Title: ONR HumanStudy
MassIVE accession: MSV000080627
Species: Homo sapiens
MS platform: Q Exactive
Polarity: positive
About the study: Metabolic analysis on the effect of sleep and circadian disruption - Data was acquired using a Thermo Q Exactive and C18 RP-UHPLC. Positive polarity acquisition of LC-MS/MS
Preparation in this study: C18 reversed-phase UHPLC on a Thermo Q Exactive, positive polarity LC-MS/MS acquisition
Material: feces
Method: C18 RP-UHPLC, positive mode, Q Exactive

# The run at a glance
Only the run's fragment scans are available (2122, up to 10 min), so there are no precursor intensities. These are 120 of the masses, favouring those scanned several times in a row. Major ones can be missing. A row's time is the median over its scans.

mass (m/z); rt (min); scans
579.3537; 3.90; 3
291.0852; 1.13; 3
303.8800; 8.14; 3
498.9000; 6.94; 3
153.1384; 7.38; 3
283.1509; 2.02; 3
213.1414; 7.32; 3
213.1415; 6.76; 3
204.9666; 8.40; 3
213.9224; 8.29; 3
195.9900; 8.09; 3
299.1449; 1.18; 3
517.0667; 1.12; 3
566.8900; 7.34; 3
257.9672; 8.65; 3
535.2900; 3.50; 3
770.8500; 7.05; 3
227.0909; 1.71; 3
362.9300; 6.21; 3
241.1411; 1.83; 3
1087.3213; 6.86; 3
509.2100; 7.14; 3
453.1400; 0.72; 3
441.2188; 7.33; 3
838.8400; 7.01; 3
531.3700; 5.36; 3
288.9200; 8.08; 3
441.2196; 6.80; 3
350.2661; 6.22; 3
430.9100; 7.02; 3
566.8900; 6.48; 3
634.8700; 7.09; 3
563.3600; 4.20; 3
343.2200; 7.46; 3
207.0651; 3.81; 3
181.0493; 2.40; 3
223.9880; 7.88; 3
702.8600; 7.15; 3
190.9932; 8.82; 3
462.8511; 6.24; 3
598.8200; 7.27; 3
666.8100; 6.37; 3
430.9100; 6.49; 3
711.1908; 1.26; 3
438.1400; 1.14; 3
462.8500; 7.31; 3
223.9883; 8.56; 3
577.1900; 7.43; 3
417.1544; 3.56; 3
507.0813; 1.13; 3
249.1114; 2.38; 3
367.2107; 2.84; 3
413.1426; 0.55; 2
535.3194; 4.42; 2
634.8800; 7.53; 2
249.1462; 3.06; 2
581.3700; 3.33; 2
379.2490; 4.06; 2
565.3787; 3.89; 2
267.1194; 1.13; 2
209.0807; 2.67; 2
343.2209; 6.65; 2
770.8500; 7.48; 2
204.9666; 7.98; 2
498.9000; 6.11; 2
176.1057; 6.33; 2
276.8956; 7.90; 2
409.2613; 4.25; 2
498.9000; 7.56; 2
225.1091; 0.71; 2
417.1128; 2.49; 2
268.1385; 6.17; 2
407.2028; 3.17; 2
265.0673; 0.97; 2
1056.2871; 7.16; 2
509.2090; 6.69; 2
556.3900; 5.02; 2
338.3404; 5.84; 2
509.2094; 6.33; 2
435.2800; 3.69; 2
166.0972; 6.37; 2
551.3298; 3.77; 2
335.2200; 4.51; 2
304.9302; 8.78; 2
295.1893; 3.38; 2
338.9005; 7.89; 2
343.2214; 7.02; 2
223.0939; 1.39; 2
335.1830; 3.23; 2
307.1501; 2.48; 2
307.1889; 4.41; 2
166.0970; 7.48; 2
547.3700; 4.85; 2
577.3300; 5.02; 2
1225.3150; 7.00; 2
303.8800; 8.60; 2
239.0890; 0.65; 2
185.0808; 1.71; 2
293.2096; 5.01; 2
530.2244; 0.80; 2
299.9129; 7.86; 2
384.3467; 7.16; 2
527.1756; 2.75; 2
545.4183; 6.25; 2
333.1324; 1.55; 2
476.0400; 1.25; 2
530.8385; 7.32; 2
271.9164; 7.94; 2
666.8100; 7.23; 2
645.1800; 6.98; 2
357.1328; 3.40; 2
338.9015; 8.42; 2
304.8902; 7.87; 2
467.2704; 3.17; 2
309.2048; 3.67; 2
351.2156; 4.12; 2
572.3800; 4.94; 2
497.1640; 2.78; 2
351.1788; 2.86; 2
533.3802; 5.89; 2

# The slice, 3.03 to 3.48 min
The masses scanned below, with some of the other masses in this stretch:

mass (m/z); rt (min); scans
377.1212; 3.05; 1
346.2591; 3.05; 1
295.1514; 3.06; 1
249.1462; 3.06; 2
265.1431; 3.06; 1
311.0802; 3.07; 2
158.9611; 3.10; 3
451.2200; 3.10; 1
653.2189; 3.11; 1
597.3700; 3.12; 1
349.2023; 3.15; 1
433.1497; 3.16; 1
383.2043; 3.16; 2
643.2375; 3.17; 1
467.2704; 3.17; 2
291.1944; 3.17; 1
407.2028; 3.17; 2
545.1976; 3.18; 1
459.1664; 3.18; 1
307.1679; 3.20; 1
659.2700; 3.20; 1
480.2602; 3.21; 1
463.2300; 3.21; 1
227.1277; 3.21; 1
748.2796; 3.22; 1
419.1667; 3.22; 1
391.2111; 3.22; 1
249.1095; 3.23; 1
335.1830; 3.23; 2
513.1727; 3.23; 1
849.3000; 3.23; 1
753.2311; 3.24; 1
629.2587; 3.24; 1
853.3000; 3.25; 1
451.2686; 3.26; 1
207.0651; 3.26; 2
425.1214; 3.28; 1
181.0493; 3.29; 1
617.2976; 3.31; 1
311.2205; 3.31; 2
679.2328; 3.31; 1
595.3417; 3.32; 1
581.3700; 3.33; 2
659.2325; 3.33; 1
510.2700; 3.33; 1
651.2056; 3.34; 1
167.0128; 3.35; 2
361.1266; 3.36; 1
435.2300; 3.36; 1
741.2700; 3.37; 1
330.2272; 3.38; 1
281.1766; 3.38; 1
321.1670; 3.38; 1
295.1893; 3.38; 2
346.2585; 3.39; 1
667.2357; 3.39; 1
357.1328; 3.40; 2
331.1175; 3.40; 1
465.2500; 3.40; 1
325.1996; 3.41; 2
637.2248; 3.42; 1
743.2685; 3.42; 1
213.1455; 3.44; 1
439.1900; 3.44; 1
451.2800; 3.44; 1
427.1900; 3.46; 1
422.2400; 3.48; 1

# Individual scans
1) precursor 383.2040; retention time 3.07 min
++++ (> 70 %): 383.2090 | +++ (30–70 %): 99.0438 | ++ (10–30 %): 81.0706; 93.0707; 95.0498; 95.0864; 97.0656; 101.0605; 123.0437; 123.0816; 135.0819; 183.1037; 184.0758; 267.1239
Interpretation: Low-mass fragments fit 123.0816 C8H11O+, 101.0605 C5H9O2+, 97.0656 C6H9O+, 95.0864 C7H11+, 95.0498 C6H7O+, 93.0707 C7H9+, 81.0706 C6H9+.

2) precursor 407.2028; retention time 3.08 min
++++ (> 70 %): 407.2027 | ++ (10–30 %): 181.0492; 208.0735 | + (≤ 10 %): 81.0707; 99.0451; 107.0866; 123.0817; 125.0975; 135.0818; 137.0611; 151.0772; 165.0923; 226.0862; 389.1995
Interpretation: Likely formula C20H32O7 ([M+Na]+, ion C20H32NaO7+).
Peak formulas, by exact mass: m/z 81.0707 C6H9+; m/z 99.0451 C5H7O2+; m/z 107.0866 C8H11+; m/z 181.0492 C9H9O4+; m/z 407.2027 C20H32NaO7+ precursor

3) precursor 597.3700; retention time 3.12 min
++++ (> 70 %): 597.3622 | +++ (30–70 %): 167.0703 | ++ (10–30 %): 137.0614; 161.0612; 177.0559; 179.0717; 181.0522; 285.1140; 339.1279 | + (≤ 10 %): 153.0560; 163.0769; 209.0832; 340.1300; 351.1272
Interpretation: No annotation.

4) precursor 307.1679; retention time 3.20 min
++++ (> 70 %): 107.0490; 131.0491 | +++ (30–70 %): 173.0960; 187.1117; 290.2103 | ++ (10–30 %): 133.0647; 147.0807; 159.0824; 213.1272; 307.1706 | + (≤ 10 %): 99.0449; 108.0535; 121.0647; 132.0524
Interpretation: Ion formula C21H23O2+; adduct and structure open.
Peak formulas, by exact mass: m/z 99.0449 C5H7O2+; m/z 107.0490 C7H7O+; m/z 121.0647 C8H9O+ (loss of C13H14O); m/z 131.0491 C9H7O+ (loss of C12H16O); m/z 133.0647 C9H9O+ (loss of C12H14O); m/z 147.0807 C10H11O+ (loss of C11H12O); m/z 173.0960 C12H13O+ (loss of C9H10O); m/z 187.1117 C13H15O+ (loss of C8H8O); m/z 213.1272 C15H17O+ (loss of C6H6O); m/z 307.1706 C21H23O2+ precursor

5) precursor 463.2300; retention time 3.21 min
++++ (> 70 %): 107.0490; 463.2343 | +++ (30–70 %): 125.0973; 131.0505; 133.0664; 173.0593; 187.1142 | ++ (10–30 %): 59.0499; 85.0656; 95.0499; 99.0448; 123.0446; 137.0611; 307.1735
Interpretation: [M+H]+ of C25H34O8; a weak lead is OCC1OC(OC(CCCCc2ccc(O)cc2)CCc2ccc(O)cc2)C(O)C(O)C1O or something close to it. A better scan would help confirm this.
Peak formulas, by exact mass: m/z 59.0499 C3H7O+; m/z 85.0656 C5H9O+; m/z 95.0499 C6H7O+; m/z 99.0448 C5H7O2+; m/z 107.0490 C7H7O+; m/z 123.0446 C7H7O2+; m/z 173.0593 C11H9O2+; m/z 307.1735 C14H27O7+ (loss of C11H8O); m/z 463.2343 C25H35O8+ precursor

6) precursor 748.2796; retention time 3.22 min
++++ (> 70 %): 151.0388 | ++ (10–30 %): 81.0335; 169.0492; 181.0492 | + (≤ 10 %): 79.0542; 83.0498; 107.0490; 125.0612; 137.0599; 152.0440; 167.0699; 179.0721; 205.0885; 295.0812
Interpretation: Low-mass fragments fit 83.0498 C5H7O+, 79.0542 C6H7+.

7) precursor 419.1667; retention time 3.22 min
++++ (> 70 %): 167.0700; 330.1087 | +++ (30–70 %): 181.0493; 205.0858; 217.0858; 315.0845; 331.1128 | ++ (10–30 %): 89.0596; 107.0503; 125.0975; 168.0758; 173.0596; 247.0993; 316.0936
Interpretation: Tentatively syringaresinol, COc1cc(C2OCC3C(c4cc(OC)c(O)c(OC)c4)OCC23)cc(OC)c1O (C22H26O8, [M+H]+).
Peak formulas, by exact mass: m/z 89.0596 C4H9O2+; m/z 107.0503 C7H7O+; m/z 167.0700 C9H11O3+; m/z 173.0596 C11H9O2+; m/z 181.0493 C9H9O4+; m/z 205.0858 C12H13O3+; m/z 217.0858 C13H13O3+; m/z 315.0845 C17H15O6+ (loss of C5H12O2)
Possible structures for C22H26O8 [M+H]+ (probability): syringaresinol, COc1cc(C2OCC3C(c4cc(OC)c(O)c(OC)c4)OCC23)cc(OC)c1O, p=0.58; COc1cc(O)cc(OC)c1C1OCC2C(c3c(OC)cc(O)cc3OC)OCC12, p=0.03; not listed, p=0.39

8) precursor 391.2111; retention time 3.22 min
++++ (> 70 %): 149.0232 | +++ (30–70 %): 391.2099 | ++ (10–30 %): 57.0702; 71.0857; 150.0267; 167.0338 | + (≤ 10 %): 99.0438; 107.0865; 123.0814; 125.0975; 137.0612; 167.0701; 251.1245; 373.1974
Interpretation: Best ion formula, uncertain: C20H32NaO6+.
Peak formulas, by exact mass: m/z 57.0702 C4H9+; m/z 71.0857 C5H11+; m/z 99.0438 C5H7O2+; m/z 149.0232 C8H5O3+; m/z 167.0338 C8H7O4+; m/z 167.0701 C9H11O3+; m/z 373.1974 C20H30NaO5+ (loss of H2O); m/z 391.2099 C20H32NaO6+ precursor

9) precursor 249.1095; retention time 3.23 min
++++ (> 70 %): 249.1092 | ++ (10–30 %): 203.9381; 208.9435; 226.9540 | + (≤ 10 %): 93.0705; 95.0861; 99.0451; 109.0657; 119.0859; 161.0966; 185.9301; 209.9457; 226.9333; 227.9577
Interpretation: Ion formula C12H18NaO4+; adduct and structure open. Another ion of the same compound would help confirm this.

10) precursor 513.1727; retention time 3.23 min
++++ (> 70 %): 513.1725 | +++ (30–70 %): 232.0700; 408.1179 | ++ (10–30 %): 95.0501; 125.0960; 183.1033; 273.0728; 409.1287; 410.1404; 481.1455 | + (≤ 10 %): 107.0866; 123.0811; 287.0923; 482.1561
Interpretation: Likely metal adduct ion.

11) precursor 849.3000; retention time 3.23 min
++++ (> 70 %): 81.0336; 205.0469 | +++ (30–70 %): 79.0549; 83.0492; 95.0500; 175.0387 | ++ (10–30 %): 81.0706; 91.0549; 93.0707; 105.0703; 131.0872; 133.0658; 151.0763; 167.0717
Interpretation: Low-mass fragments fit 105.0703 C8H9+, 95.0500 C6H7O+, 93.0707 C7H9+, 91.0549 C7H7+, 81.0706 C6H9+, 79.0549 C6H7+. Commonly read as 91.0549 (benzyl or tropylium), though other structures fit.

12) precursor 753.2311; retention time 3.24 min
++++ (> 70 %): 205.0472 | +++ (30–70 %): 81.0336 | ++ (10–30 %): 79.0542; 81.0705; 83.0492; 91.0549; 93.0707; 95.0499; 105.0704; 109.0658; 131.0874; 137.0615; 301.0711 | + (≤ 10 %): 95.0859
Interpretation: Low-mass fragments fit 109.0658 C7H9O+, 105.0704 C8H9+, 95.0859 C7H11+, 95.0499 C6H7O+, 93.0707 C7H9+, 91.0549 C7H7+, 81.0705 C6H9+, 79.0542 C6H7+. Commonly read as 91.0549 (benzyl or tropylium), though other structures fit.

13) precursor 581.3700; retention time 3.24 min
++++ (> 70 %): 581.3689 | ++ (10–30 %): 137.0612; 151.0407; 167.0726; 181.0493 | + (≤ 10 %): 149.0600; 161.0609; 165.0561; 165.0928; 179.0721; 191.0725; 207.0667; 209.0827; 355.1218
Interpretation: Unassigned.

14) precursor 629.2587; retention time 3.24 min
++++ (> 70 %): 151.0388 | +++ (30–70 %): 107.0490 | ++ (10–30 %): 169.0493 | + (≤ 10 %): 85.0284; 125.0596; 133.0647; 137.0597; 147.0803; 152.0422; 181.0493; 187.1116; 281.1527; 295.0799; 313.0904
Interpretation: Ion formula C33H41O12+; adduct and structure open.
Peak formulas, by exact mass: m/z 107.0490 C7H7O+; m/z 133.0647 C9H9O+; m/z 151.0388 C8H7O3+; m/z 169.0493 C8H9O4+; m/z 187.1116 C13H15O+; m/z 313.0904 C14H17O8+

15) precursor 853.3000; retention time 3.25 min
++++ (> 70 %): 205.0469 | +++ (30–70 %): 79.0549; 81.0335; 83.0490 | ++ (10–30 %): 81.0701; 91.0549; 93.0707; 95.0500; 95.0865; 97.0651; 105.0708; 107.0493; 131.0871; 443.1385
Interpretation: Low-mass fragments fit 105.0708 C8H9+, 95.0865 C7H11+, 95.0500 C6H7O+, 93.0707 C7H9+, 91.0549 C7H7+, 81.0701 C6H9+, 79.0549 C6H7+. Commonly read as 91.0549 (benzyl or tropylium), though other structures fit.

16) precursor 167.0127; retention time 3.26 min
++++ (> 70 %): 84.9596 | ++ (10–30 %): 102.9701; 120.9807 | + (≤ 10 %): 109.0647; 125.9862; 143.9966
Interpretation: Likely inorganic or metal-containing ion.

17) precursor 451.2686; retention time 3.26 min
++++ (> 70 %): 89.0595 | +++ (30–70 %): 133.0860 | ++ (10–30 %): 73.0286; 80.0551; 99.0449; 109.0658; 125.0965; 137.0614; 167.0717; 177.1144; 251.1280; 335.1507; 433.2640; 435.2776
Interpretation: Low-mass fragments fit 109.0658 C7H9O+, 99.0449 C5H7O2+, 89.0595 C4H9O2+, 73.0286 C3H5O2+. Commonly read as 89.0595 (polyethylene glycol unit), though other structures fit.

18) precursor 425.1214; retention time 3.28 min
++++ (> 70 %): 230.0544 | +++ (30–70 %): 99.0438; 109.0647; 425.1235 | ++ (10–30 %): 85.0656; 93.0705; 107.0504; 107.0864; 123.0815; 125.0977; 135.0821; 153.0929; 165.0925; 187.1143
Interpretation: Low-mass fragments fit 123.0815 C8H11O+, 107.0864 C8H11+, 107.0504 C7H7O+, 93.0705 C7H9+, 85.0656 C5H9O+.

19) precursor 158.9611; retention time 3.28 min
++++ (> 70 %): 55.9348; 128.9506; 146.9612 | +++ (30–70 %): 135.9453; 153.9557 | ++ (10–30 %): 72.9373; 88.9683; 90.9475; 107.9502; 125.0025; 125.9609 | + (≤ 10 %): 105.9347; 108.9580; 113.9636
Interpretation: Likely inorganic or metal-containing ion.

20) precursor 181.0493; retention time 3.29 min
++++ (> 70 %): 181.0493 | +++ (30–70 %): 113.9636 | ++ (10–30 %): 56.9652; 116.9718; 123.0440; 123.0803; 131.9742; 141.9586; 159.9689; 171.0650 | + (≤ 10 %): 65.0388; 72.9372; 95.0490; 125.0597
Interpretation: Ion formula C9H9O4+; adduct and structure open. Much of the strong signal is not assigned to this ion.

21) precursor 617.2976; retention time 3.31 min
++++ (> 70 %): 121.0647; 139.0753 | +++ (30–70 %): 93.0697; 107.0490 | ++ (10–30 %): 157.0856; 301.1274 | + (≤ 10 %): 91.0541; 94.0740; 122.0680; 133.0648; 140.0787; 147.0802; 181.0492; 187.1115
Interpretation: Best ion formula, uncertain: C33H45O11+.
Peak formulas, by exact mass: m/z 91.0541 C7H7+; m/z 93.0697 C7H9+; m/z 107.0490 C7H7O+; m/z 121.0647 C8H9O+; m/z 133.0648 C9H9O+; m/z 139.0753 C8H11O2+; m/z 147.0802 C10H11O+; m/z 157.0856 C8H13O3+; m/z 181.0492 C9H9O4+; m/z 187.1115 C13H15O+; m/z 301.1274 C14H21O7+

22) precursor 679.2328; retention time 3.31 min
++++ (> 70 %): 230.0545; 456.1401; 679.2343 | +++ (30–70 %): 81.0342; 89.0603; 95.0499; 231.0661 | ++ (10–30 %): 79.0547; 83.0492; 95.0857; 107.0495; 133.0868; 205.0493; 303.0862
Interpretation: Likely formula C34H40O13 ([M+Na]+, ion C34H40NaO13+). Another ion of the same compound would help confirm this.
Peak formulas, by exact mass: m/z 79.0547 C6H7+; m/z 81.0342 C5H5O+; m/z 83.0492 C5H7O+; m/z 89.0603 C4H9O2+; m/z 95.0499 C6H7O+; m/z 95.0857 C7H11+; m/z 107.0495 C7H7O+; m/z 133.0868 C6H13O3+; m/z 205.0493 C11H9O4+; m/z 231.0661 C13H11O4+; m/z 679.2343 C34H40NaO13+ precursor

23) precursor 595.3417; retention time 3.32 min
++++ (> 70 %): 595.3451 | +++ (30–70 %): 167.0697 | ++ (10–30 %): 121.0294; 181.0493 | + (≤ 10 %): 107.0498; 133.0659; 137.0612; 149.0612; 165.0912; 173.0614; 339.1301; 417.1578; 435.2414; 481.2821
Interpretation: Low-mass fragments fit 107.0498 C7H7O+.

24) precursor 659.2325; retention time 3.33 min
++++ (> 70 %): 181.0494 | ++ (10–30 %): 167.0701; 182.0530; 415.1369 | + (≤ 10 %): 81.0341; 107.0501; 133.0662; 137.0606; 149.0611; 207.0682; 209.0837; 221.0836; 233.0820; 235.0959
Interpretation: Likely formula C33H38O14 ([M+H]+, ion C33H39O14+).
Peak formulas, by exact mass: m/z 81.0341 C5H5O+; m/z 107.0501 C7H7O+; m/z 137.0606 C8H9O2+; m/z 167.0701 C9H11O3+; m/z 181.0494 C9H9O4+; m/z 233.0820 C13H13O4+; m/z 235.0959 C13H15O4+; m/z 415.1369 C22H23O8+

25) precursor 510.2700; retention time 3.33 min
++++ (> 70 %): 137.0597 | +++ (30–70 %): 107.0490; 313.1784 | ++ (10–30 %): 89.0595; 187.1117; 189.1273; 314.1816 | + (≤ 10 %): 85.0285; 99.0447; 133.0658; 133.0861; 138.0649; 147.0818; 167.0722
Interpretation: Likely formula C26H36O9 ([M+NH4]+, ion C26H40NO9+).
Peak formulas, by exact mass: m/z 85.0285 C4H5O2+; m/z 89.0595 C4H9O2+; m/z 99.0447 C5H7O2+; m/z 107.0490 C7H7O+; m/z 133.0658 C9H9O+; m/z 133.0861 C6H13O3+; m/z 137.0597 C8H9O2+; m/z 187.1117 C13H15O+; m/z 189.1273 C13H17O+; m/z 313.1784 C20H25O3+ (loss of C6H15NO6)

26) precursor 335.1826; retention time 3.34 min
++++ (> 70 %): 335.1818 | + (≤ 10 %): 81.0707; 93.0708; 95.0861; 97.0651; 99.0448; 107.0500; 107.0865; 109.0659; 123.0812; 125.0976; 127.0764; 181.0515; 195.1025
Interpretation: Likely formula C17H28O5 ([M+Na]+, ion C17H28NaO5+).
Peak formulas, by exact mass: m/z 81.0707 C6H9+; m/z 93.0708 C7H9+; m/z 95.0861 C7H11+; m/z 97.0651 C6H9O+; m/z 99.0448 C5H7O2+; m/z 107.0500 C7H7O+; m/z 107.0865 C8H11+; m/z 109.0659 C7H9O+; m/z 123.0812 C8H11O+; m/z 127.0764 C7H11O2+; m/z 195.1025 C11H15O3+ (loss of C6H13NaO2); m/z 335.1818 C17H28NaO5+ precursor

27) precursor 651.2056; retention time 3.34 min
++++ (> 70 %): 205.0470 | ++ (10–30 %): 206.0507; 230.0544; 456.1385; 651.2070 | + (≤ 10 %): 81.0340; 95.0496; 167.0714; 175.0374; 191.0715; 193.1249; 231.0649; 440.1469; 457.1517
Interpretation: Best ion formula, uncertain: C32H36NaO13+. Another ion of the same compound would help confirm this.
Peak formulas, by exact mass: m/z 205.0470 C9H10NaO4+; m/z 231.0649 C13H11O4+; m/z 651.2070 C32H36NaO13+ precursor

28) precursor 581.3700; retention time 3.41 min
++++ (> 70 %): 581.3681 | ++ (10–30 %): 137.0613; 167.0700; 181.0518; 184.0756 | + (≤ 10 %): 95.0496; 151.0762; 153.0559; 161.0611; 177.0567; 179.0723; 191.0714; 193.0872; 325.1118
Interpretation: Unknown.

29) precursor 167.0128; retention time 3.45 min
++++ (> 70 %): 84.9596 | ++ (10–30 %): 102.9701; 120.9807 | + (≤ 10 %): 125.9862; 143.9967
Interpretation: Likely inorganic or metal-containing ion.

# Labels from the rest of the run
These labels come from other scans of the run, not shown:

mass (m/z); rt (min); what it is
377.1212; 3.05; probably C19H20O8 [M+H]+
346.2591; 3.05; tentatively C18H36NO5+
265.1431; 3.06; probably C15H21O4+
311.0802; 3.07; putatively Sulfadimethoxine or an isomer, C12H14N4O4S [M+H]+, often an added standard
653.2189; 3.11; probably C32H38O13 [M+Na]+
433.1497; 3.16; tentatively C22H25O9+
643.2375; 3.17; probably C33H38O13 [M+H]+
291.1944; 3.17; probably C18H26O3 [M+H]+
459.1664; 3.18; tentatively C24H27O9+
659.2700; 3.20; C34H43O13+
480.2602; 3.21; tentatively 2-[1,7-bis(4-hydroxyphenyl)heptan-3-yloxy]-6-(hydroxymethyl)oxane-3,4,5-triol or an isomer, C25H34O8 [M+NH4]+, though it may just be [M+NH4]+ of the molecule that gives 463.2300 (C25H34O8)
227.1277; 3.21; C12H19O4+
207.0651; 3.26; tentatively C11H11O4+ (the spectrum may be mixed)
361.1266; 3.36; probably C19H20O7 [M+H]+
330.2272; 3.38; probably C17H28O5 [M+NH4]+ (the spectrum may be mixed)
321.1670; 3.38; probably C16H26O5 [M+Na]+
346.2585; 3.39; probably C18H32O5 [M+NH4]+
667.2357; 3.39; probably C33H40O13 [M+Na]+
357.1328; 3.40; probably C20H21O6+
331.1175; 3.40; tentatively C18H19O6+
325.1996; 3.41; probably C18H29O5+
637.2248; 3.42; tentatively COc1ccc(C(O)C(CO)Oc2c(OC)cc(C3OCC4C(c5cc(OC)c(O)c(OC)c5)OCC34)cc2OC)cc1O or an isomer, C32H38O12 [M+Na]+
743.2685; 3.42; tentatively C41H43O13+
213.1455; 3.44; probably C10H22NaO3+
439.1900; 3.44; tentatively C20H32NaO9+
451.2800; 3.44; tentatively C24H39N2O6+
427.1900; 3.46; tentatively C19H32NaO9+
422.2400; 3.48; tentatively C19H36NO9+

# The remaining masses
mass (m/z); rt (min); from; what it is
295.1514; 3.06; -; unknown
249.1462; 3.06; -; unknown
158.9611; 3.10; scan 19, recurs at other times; probably an inorganic or metal-containing ion (perhaps background, or a peak's tail)
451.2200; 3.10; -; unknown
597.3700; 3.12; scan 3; unknown
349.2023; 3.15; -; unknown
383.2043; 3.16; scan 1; unknown
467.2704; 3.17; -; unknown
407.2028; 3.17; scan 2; probably C20H32O7 [M+Na]+
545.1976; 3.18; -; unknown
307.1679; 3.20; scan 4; C21H23O2+
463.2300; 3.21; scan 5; tentatively OCC1OC(OC(CCCCc2ccc(O)cc2)CCc2ccc(O)cc2)C(O)C(O)C1O or an isomer, C25H34O8 [M+H]+
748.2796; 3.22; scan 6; unknown
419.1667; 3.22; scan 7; tentatively syringaresinol, C22H26O8 [M+H]+
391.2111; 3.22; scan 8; tentatively C20H32NaO6+
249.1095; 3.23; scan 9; probably C12H18NaO4+
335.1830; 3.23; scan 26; probably C17H28O5 [M+Na]+
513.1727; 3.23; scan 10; probably a metal adduct ion
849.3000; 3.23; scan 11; unknown
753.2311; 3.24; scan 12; unknown
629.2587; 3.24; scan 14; C33H41O12+
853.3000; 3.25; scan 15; unknown
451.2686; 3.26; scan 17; unknown
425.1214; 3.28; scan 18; unknown
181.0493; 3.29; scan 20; probably C9H9O4+ (the spectrum may be mixed)
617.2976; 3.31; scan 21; tentatively C33H45O11+
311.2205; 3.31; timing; probably [M+H-H2O]+ of the molecule that gives 346.2585 (C18H32O5)
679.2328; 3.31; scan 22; probably C34H40O13 [M+Na]+
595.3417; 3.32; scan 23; unknown
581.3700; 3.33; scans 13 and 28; unknown
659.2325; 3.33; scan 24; probably C33H38O14 [M+H]+
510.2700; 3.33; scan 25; probably C26H36O9 [M+NH4]+
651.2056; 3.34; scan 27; tentatively C32H36NaO13+
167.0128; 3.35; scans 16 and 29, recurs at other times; probably an inorganic or metal-containing ion (perhaps background, or a peak's tail)
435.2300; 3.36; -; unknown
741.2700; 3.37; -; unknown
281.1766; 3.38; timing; probably [M+H-H2O]+ of the molecule that gives 321.1670 (C16H26O5)
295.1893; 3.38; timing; probably [M+H-H2O]+ of the molecule that gives 330.2272 (C17H28O5)
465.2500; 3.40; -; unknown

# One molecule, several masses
- At 3.38 min, 2 masses probably come from one molecule, C17H28O5: 330.2272 [M+NH4]+ and 295.1893 [M+H-H2O]+.
- At 3.38 min, 2 masses probably come from one molecule, C16H26O5: 321.1670 [M+Na]+ and 281.1766 [M+H-H2O]+.
- At 3.39 min, 2 masses probably come from one molecule, C18H32O5: 346.2585 [M+NH4]+ and 311.2205 [M+H-H2O]+.